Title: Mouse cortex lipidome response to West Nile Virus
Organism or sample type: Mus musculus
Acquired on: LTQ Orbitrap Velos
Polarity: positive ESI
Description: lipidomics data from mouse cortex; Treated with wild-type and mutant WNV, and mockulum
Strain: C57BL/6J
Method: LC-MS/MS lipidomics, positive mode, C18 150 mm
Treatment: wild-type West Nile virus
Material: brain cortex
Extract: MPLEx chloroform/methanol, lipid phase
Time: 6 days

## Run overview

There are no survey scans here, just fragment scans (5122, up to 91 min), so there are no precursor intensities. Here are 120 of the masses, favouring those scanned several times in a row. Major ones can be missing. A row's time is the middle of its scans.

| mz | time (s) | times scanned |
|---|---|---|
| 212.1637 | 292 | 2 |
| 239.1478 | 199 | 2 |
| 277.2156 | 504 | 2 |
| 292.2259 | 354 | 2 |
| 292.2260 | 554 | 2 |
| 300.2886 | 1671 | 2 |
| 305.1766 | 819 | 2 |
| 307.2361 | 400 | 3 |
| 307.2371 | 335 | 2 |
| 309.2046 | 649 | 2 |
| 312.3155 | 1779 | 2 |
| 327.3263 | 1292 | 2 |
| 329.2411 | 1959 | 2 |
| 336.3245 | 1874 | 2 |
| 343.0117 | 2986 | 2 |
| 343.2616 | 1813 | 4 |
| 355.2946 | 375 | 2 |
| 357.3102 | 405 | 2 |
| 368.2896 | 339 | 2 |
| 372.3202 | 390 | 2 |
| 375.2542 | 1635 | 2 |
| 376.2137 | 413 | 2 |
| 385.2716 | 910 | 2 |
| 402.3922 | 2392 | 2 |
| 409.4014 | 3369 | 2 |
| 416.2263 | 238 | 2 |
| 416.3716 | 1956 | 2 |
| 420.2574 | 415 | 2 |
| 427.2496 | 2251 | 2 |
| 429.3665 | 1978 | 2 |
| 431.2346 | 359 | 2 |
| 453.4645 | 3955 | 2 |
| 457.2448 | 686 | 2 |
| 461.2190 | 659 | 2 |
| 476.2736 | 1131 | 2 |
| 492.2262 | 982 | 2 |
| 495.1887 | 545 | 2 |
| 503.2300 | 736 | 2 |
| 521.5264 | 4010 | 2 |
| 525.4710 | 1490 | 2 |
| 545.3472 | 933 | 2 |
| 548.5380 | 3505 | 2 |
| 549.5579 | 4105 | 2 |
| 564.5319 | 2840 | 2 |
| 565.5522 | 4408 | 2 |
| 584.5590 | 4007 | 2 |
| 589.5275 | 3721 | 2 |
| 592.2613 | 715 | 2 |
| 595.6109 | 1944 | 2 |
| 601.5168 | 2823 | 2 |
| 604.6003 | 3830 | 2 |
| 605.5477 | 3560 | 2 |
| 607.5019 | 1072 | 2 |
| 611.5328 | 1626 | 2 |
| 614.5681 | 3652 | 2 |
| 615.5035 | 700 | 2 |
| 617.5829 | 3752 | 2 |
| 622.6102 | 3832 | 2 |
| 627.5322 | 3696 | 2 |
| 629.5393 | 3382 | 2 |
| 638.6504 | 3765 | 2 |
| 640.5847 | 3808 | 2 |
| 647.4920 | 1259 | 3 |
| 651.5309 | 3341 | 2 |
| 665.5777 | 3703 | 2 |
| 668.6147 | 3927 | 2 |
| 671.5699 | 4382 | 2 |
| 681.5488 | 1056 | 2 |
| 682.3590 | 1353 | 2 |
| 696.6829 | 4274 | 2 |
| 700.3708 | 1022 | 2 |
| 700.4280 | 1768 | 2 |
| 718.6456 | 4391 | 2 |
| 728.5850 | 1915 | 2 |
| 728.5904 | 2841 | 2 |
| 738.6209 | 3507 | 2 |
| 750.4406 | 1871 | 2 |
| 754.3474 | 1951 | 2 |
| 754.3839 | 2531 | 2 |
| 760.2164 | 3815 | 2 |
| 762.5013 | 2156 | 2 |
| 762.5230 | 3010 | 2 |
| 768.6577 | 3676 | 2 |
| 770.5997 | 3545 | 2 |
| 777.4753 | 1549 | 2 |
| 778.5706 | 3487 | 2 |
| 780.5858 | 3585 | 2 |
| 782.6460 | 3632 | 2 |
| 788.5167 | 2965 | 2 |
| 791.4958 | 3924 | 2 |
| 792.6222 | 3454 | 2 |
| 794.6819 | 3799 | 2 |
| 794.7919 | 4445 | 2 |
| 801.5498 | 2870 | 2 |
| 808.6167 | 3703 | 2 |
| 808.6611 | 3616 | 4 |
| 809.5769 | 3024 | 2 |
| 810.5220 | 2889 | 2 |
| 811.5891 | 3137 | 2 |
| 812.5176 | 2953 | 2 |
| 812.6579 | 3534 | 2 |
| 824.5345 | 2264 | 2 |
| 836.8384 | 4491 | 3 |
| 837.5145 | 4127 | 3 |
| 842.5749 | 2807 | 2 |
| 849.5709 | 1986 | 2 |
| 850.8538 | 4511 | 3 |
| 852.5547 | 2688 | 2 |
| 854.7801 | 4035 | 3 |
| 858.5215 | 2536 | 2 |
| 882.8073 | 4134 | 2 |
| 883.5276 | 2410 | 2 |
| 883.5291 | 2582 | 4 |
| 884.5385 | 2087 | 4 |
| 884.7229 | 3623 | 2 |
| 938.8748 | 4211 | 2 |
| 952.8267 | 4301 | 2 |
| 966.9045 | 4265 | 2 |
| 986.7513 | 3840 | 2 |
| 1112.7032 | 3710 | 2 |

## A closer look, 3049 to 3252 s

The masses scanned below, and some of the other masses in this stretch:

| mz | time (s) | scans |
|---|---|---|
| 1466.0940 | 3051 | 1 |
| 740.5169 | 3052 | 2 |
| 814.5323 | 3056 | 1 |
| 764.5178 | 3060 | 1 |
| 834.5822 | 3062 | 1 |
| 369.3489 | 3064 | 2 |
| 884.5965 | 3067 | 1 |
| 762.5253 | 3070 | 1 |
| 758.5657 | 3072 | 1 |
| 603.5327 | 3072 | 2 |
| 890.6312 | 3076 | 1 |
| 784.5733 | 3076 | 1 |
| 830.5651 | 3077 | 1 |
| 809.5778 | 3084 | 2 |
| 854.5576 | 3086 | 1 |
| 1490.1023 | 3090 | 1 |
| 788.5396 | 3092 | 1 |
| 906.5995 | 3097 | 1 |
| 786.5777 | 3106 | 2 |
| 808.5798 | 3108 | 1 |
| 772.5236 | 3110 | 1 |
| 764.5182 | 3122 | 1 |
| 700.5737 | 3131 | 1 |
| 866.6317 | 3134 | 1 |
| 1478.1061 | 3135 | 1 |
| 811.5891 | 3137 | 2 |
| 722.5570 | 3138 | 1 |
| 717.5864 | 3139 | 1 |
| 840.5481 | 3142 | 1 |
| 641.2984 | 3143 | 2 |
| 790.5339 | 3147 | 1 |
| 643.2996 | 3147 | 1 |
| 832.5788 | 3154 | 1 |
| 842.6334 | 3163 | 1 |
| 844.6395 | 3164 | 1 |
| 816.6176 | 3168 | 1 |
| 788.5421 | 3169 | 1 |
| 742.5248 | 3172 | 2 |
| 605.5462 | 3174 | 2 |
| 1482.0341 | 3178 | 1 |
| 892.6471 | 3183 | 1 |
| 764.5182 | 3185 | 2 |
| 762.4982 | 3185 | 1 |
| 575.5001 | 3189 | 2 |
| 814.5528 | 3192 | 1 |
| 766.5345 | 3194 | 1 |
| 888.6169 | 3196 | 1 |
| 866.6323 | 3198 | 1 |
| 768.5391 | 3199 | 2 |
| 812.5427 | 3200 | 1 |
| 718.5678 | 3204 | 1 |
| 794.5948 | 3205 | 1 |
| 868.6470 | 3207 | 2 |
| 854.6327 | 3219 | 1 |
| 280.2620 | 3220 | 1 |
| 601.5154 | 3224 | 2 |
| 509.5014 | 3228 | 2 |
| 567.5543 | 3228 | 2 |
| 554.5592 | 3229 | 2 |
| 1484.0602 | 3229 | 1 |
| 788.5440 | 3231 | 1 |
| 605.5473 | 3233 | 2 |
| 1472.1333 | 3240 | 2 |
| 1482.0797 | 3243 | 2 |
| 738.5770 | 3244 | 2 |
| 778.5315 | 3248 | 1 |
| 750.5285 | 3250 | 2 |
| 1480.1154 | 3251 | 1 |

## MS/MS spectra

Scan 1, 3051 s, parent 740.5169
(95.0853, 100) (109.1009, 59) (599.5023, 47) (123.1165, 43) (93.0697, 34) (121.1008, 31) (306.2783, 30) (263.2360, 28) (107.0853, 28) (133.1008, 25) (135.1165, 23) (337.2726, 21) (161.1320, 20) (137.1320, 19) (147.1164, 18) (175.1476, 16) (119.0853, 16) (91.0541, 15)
Fragments are those of a phosphatidylethanolamine. Mass fits PE 36:4, C41H74NO8P, as [M+H]+.
Fragment ions:
91.0541 C7H7+
93.0697 C7H9+
95.0853 C7H11+
107.0853 C8H11+
109.1009 C8H13+
119.0853 C9H11+
121.1008 C9H13+
123.1165 C9H15+
133.1008 C10H13+
135.1165 C10H15+
137.1320 C10H17+
147.1164 C11H15+
161.1320 C12H17+
175.1476 C13H19+
263.2360 C18H31O+
306.2783 C20H36NO+
337.2726 C21H37O3+
599.5023 C39H67O4+

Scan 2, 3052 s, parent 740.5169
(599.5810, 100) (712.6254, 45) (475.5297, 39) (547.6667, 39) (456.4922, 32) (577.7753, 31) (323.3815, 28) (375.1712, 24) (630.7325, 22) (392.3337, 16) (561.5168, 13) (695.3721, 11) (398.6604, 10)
Composition C41H75NO8P+; not identified further. This scan alone may not settle the call.

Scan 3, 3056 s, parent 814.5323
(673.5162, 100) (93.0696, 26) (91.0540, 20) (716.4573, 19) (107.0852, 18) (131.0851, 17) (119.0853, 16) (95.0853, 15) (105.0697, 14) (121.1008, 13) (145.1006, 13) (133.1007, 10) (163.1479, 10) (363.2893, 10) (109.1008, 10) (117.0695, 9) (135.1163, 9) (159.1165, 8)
Composition C47H77NO8P+; not identified further.
Fragment ions:
91.0540 C7H7+
93.0696 C7H9+
95.0853 C7H11+
105.0697 C8H9+
107.0852 C8H11+
109.1008 C8H13+
117.0695 C9H9+
119.0853 C9H11+
121.1008 C9H13+
131.0851 C10H11+
133.1007 C10H13+
135.1163 C10H15+
145.1006 C11H13+
159.1165 C12H15+
163.1479 C12H19+
363.2893 C23H39O3+
673.5162 C45H69O4+
716.4573 C45H65O5P+•

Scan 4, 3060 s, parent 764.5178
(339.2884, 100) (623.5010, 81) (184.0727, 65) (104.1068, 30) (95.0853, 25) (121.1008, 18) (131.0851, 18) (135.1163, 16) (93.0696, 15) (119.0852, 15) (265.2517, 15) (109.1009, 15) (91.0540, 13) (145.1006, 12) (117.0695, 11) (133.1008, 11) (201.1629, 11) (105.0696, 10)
Composition C43H75NO8P+; not identified further. Class: Glycerophospholipids.
Fragment ions:
91.0540 C7H7+
93.0696 C7H9+
95.0853 C7H11+
104.1068 C5H14NO+
105.0696 C8H9+
109.1009 C8H13+
117.0695 C9H9+
119.0852 C9H11+
121.1008 C9H13+
131.0851 C10H11+
133.1008 C10H13+
135.1163 C10H15+
145.1006 C11H13+
184.0727 C5H15NO4P+
201.1629 C15H21+
265.2517 C18H33O+
339.2884 C21H39O3+
623.5010 C41H67O4+

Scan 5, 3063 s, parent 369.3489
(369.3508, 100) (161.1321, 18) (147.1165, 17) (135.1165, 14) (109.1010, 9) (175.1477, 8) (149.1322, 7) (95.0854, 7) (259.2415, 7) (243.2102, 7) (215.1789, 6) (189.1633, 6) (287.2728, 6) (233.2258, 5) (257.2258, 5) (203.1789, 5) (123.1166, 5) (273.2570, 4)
Composition C27H45+; not identified further.
Fragment ions:
95.0854 C7H11+
109.1010 C8H13+
123.1166 C9H15+
135.1165 C10H15+
147.1165 C11H15+
149.1322 C11H17+
161.1321 C12H17+
175.1477 C13H19+
189.1633 C14H21+
203.1789 C15H23+
215.1789 C16H23+
233.2258 C17H29+
243.2102 C18H27+
257.2258 C19H29+
259.2415 C19H31+
273.2570 C20H33+ (C7H12 lost)
287.2728 C21H35+ (C6H10 lost)
369.3508 C27H45+ (precursor)

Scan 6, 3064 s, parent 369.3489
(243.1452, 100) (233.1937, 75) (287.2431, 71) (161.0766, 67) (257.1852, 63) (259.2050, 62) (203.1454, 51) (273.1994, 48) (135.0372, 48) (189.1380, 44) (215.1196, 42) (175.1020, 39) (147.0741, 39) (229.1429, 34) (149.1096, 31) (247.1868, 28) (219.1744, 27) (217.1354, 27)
Composition C27H45+; not identified further. This scan alone may not settle the call. Much of the strong signal is not assigned to this ion.

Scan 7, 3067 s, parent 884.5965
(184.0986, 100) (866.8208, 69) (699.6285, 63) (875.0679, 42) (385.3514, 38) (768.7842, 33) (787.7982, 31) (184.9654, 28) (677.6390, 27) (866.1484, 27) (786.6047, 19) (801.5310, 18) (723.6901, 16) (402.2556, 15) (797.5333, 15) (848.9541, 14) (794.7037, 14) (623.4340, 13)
Best ion formula, uncertain: C48H87NO11P+.

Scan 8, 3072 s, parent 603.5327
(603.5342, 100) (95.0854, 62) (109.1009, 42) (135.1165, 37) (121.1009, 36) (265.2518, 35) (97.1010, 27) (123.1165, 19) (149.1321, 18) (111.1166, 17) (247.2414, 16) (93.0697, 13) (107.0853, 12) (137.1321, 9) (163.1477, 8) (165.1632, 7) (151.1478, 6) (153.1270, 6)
Likely formula C39H72O5 ([M+H-H2O]+, ion C39H71O4+).
Fragment ions:
93.0697 C7H9+
95.0854 C7H11+
97.1010 C7H13+
107.0853 C8H11+
109.1009 C8H13+
111.1166 C8H15+
121.1009 C9H13+
123.1165 C9H15+
135.1165 C10H15+
137.1321 C10H17+
149.1321 C11H17+
151.1478 C11H19+
153.1270 C10H17O+
163.1477 C12H19+
165.1632 C12H21+
247.2414 C18H31+
265.2518 C18H33O+
603.5342 C39H71O4+ (precursor)

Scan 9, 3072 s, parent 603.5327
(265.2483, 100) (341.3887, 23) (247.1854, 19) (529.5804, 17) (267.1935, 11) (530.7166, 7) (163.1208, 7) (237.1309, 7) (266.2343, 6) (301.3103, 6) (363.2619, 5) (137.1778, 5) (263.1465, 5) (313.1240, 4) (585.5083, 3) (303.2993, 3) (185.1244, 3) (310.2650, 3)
Composition C39H71O4+; not identified further. This scan alone may not settle the call.

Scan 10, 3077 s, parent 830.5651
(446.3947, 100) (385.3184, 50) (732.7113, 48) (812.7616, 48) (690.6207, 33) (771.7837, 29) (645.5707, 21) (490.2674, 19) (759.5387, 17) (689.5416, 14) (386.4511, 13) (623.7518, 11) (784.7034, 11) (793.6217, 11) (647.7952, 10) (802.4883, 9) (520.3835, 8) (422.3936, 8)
Best ion formula, uncertain: C48H81NO8P+.

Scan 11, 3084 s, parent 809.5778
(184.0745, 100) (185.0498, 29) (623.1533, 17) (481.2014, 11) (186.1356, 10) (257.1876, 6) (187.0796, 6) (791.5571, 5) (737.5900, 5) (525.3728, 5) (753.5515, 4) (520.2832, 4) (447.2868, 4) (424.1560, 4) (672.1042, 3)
Best ion formula, uncertain: C45H82N2O8P+.
Fragment ions:
753.5515 C42H78N2O7P+ (C3H4O lost)

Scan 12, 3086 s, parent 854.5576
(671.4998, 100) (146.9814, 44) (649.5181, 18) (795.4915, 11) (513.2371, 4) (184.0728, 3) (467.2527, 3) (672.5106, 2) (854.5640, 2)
Likely formula C48H82NO8P ([M+Na]+, ion C48H82NNaO8P+). Class: Glycerophospholipids.
Fragment ions:
146.9814 C2H5NaO4P+
795.4915 C45H73NaO8P+ (C3H9N lost)
854.5640 C48H82NNaO8P+ (precursor)

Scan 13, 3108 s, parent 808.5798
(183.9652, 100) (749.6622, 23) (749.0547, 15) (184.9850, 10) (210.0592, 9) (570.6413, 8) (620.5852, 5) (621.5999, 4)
Best ion formula, uncertain: C46H83NO8P+.

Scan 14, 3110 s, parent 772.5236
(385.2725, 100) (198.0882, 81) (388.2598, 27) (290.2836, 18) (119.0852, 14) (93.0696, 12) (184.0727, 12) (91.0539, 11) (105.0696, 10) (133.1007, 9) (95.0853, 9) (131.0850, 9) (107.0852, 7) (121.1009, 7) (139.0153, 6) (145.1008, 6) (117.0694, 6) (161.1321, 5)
Likely formula C45H74NO7P ([M+H]+, ion C45H75NO7P+). Class: Glycerophospholipids.
Fragment ions:
91.0539 C7H7+
93.0696 C7H9+
95.0853 C7H11+
105.0696 C8H9+
107.0852 C8H11+
117.0694 C9H9+
119.0852 C9H11+
121.1009 C9H13+
131.0850 C10H11+
133.1007 C10H13+
139.0153 C3H8O4P+
145.1008 C11H13+
161.1321 C12H17+
184.0727 C5H15NO4P+
198.0882 C6H17NO4P+
290.2836 C20H36N+
385.2725 C25H37O3+
388.2598 C20H39NO4P+

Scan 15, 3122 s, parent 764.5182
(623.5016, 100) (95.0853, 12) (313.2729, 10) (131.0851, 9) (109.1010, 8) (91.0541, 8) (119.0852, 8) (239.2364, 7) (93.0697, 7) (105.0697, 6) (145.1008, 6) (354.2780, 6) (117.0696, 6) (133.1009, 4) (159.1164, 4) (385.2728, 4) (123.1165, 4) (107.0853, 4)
Level 3: PE 38:6 | C43H74NO8P | [M+H]+.
Fragment ions:
91.0541 C7H7+
93.0697 C7H9+
95.0853 C7H11+
105.0697 C8H9+
109.1010 C8H13+
117.0696 C9H9+
119.0852 C9H11+
123.1165 C9H15+
131.0851 C10H11+
133.1009 C10H13+
145.1008 C11H13+
159.1164 C12H15+
239.2364 C16H31O+
313.2729 C19H37O3+
354.2780 C24H36NO+
385.2728 C25H37O3+
623.5016 C41H67O4+

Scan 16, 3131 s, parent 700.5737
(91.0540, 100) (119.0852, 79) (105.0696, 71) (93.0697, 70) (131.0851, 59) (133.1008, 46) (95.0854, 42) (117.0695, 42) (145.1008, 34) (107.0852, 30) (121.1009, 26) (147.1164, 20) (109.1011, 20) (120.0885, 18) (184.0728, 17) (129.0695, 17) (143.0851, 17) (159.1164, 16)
Low-mass fragments fit 159.1164 C12H15+, 147.1164 C11H15+, 145.1008 C11H13+, 143.0851 C11H11+, 133.1008 C10H13+, 131.0851 C10H11+, 129.0695 C10H9+, 121.1009 C9H13+, 119.0852 C9H11+, 117.0695 C9H9+, 109.1011 C8H13+, 107.0852 C8H11+, 105.0696 C8H9+, 95.0854 C7H11+, 93.0697 C7H9+, 91.0540 C7H7+. Commonly read as 91.0540 (benzyl or tropylium), though other structures fit.

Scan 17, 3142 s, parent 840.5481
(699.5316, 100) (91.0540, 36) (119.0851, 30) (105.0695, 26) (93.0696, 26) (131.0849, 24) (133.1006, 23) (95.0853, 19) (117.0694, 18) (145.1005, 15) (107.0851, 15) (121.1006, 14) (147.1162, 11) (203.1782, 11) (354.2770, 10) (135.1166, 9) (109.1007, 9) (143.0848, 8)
Level 3: PE 44:10 | C49H78NO8P | [M+H]+.
Fragment ions:
91.0540 C7H7+
93.0696 C7H9+
95.0853 C7H11+
105.0695 C8H9+
107.0851 C8H11+
109.1007 C8H13+
117.0694 C9H9+
119.0851 C9H11+
121.1006 C9H13+
131.0849 C10H11+
133.1006 C10H13+
135.1166 C10H15+
143.0848 C11H11+
145.1005 C11H13+
147.1162 C11H15+
203.1782 C15H23+

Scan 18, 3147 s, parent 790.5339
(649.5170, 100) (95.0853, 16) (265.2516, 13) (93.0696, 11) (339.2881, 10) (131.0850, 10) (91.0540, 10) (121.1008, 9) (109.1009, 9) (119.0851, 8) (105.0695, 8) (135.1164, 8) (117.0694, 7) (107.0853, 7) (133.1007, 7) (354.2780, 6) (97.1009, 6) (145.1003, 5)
Lipid: PE 40:7 (C45H76NO8P, [M+H]+).
Fragment ions:
91.0540 C7H7+
93.0696 C7H9+
95.0853 C7H11+
97.1009 C7H13+
105.0695 C8H9+
107.0853 C8H11+
109.1009 C8H13+
117.0694 C9H9+
119.0851 C9H11+
121.1008 C9H13+
131.0850 C10H11+
133.1007 C10H13+
135.1164 C10H15+
145.1003 C11H13+
265.2516 C18H33O+
339.2881 C21H39O3+
354.2780 C24H36NO+
649.5170 C43H69O4+

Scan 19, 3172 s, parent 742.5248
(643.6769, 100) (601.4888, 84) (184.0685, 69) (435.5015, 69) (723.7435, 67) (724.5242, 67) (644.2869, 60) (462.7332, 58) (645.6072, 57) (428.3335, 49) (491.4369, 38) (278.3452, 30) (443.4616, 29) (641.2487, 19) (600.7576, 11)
Best ion formula, uncertain: C41H75NO8P+. The selected precursor is its M+2 isotope peak.

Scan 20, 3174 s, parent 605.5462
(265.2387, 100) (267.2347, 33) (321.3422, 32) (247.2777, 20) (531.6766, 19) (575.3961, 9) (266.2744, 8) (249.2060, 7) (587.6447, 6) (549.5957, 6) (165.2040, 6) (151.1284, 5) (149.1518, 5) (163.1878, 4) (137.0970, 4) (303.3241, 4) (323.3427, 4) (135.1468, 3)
Composition C39H73O4+; not identified further. This scan alone may not settle the call.

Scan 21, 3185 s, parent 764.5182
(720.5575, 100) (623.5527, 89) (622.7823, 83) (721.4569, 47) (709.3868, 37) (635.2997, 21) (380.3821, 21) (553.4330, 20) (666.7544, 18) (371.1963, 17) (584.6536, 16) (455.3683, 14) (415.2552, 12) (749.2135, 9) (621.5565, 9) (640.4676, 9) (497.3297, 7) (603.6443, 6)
Best ion formula, uncertain: C43H75NO8P+. This scan alone may not settle the call. Much of the strong signal is not assigned to this ion.

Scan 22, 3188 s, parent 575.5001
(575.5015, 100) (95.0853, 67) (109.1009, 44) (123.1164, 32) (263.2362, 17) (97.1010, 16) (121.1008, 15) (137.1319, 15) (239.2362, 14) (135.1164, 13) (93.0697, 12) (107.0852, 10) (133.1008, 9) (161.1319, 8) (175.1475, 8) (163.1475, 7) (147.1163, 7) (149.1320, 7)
Composition C37H67O4+; not identified further. Class: Glycerolipids.
Fragment ions:
93.0697 C7H9+
95.0853 C7H11+
97.1010 C7H13+
107.0852 C8H11+
109.1009 C8H13+
121.1008 C9H13+
123.1164 C9H15+
133.1008 C10H13+
135.1164 C10H15+
137.1319 C10H17+
147.1163 C11H15+
149.1320 C11H17+
161.1319 C12H17+
163.1475 C12H19+
175.1475 C13H19+
239.2362 C16H31O+
263.2362 C18H31O+
575.5015 C37H67O4+ (precursor)

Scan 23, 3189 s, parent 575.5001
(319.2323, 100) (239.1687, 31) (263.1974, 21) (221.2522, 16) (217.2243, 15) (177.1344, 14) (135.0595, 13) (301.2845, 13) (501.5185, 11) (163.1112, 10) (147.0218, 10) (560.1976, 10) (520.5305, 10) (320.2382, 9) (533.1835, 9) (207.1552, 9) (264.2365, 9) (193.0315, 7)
Composition C37H67O4+; not identified further. This scan alone may not settle the call.

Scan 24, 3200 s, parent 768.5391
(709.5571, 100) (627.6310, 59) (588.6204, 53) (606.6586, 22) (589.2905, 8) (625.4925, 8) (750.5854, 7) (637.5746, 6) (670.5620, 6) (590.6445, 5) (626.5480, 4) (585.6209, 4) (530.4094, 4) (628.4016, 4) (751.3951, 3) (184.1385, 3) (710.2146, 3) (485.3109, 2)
Best ion formula, uncertain: C43H77NO8P+. The selected precursor is its M+2 isotope peak.

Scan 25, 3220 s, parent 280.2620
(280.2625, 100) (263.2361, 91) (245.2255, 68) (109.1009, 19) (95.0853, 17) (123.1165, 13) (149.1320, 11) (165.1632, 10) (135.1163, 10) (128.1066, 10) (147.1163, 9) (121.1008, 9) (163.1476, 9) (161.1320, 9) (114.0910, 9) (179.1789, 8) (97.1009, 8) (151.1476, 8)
Probably FA 18:2 amide, C18H33NO, as [M+H]+.
Fragment ions:
95.0853 C7H11+
97.1009 C7H13+
109.1009 C8H13+
114.0910 C6H12NO+
121.1008 C9H13+
123.1165 C9H15+
128.1066 C7H14NO+
135.1163 C10H15+
147.1163 C11H15+
149.1320 C11H17+
151.1476 C11H19+
163.1476 C12H19+
165.1632 C12H21+
179.1789 C13H23+
245.2255 C18H29+ (H2O + NH3 lost)
263.2361 C18H31O+ (NH3 lost)
280.2625 C18H34NO+ (precursor)

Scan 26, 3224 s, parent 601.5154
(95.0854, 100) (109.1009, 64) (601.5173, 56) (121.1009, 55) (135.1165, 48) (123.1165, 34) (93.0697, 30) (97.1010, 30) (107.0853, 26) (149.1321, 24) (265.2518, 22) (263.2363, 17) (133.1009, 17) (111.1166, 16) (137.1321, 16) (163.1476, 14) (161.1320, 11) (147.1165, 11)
Likely formula C39H70O5 ([M+H-H2O]+, ion C39H69O4+).
Fragment ions:
93.0697 C7H9+
95.0854 C7H11+
97.1010 C7H13+
107.0853 C8H11+
109.1009 C8H13+
111.1166 C8H15+
121.1009 C9H13+
123.1165 C9H15+
133.1009 C10H13+
135.1165 C10H15+
137.1321 C10H17+
147.1165 C11H15+
149.1321 C11H17+
161.1320 C12H17+
163.1476 C12H19+
263.2363 C18H31O+
265.2518 C18H33O+
601.5173 C39H69O4+ (precursor)

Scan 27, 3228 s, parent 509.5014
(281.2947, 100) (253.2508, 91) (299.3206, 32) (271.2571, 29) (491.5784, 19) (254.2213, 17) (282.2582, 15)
Likely formula C32H64N2O2 ([M+H]+, ion C32H65N2O2+). Class: Fatty Acyls. This scan alone may not settle the call.
Chance of each structure for C32H64N2O2 [M+H]+:
N-[2-(tetradecanoylamino)ethyl]hexadecanamide, CCCCCCCCCCCCCCCC(=O)NCCNC(=O)CCCCCCCCCCCCC 45%
none of these 55%
Fragment ions:
253.2508 C17H33O+
281.2947 C18H37N2+

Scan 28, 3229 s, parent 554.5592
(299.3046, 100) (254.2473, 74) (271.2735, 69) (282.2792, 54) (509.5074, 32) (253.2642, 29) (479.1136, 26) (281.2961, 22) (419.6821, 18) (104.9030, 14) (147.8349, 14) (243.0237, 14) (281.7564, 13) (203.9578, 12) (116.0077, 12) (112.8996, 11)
Tentative formulas, best first: C34H72N3O2+ 0.16.

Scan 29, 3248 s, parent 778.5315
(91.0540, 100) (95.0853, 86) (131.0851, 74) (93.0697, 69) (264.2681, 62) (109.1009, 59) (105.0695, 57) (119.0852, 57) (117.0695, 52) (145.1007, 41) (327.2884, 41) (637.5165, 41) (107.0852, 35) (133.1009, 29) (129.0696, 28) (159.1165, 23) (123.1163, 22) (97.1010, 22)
Composition C44H77NO8P+; not identified further. Class: Glycerophospholipids.
Fragment ions:
91.0540 C7H7+
93.0697 C7H9+
95.0853 C7H11+
97.1010 C7H13+
105.0695 C8H9+
107.0852 C8H11+
109.1009 C8H13+
117.0695 C9H9+
119.0852 C9H11+
123.1163 C9H15+
129.0696 C10H9+
131.0851 C10H11+
133.1009 C10H13+
145.1007 C11H13+
159.1165 C12H15+
264.2681 C18H34N+
327.2884 C20H39O3+
637.5165 C42H69O4+

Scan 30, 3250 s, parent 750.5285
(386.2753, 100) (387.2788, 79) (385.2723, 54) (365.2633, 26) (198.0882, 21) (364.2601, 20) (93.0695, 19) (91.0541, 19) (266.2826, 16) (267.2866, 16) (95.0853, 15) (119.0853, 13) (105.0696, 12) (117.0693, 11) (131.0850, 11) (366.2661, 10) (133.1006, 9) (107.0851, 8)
Low-mass fragments fit 133.1006 C10H13+, 131.0850 C10H11+, 119.0853 C9H11+, 117.0693 C9H9+, 107.0851 C8H11+, 105.0696 C8H9+, 95.0853 C7H11+, 93.0695 C7H9+, 91.0541 C7H7+. Commonly read as 91.0541 (benzyl or tropylium), though other structures fit.

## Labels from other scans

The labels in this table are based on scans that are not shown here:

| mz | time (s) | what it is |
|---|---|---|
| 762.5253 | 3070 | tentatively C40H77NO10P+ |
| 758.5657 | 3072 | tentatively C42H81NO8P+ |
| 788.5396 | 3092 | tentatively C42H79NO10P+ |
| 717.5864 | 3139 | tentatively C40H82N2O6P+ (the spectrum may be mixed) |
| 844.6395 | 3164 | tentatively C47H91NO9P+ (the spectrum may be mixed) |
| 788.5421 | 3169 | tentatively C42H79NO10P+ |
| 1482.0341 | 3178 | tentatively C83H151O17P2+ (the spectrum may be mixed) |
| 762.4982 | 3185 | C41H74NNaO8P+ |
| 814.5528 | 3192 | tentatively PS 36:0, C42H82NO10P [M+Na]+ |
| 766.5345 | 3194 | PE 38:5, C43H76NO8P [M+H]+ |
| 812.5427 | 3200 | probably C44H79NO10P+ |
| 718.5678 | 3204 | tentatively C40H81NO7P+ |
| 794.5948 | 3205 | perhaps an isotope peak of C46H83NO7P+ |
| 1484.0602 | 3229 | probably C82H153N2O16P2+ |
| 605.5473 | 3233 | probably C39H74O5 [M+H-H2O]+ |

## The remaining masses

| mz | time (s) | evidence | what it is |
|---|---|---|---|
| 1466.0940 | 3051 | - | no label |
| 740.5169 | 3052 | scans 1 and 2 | PE 36:4, C41H74NO8P [M+H]+ |
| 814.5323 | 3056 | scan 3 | C47H77NO8P+ |
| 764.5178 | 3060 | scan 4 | C43H75NO8P+ |
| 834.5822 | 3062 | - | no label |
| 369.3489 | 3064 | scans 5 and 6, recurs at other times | C27H45+ (perhaps background, or a peak's tail) |
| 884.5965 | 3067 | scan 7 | tentatively C48H87NO11P+ |
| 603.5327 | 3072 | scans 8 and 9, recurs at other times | probably C39H72O5 [M+H-H2O]+ (perhaps background, or a peak's tail) |
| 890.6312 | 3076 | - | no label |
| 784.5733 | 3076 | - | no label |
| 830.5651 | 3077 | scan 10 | tentatively C48H81NO8P+ |
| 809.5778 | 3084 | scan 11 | tentatively C45H82N2O8P+ |
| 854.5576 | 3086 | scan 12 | probably C48H82NO8P [M+Na]+ |
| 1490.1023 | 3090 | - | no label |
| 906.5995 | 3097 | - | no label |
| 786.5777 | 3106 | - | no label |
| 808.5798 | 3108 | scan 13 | tentatively C46H83NO8P+ |
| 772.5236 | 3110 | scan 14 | probably C45H74NO7P [M+H]+ |
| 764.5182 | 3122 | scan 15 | PE 38:6, C43H74NO8P [M+H]+ |
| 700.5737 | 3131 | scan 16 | no label |
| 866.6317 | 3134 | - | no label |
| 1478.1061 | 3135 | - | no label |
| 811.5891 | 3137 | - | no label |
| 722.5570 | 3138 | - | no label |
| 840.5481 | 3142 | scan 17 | PE 44:10, C49H78NO8P [M+H]+ |
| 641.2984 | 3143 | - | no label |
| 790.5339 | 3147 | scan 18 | PE 40:7, C45H76NO8P [M+H]+ |
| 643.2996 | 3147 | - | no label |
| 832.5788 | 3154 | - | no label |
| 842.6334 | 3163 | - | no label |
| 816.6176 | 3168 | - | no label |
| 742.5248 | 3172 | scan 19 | perhaps an isotope peak of C41H75NO8P+ |
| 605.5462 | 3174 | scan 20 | probably C39H73O4+ |
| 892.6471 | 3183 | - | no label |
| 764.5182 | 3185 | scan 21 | tentatively C43H75NO8P+ (the spectrum may be mixed) |
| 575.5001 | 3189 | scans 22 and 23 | C37H67O4+ |
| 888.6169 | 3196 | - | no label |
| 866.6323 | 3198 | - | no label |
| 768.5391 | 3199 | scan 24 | perhaps an isotope peak of C43H77NO8P+ |
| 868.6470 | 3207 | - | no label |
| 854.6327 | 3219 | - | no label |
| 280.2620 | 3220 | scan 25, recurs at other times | likely FA 18:2 amide, C18H33NO [M+H]+ (perhaps background, or a peak's tail) |
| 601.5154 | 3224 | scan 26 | probably C39H70O5 [M+H-H2O]+ |
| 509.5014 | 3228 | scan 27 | probably C32H64N2O2 [M+H]+ |
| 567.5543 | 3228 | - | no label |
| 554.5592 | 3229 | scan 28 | no label |
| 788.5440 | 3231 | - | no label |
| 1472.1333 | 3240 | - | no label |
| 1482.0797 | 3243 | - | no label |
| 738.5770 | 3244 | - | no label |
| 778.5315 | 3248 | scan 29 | C44H77NO8P+ |
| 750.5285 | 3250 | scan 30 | no label |
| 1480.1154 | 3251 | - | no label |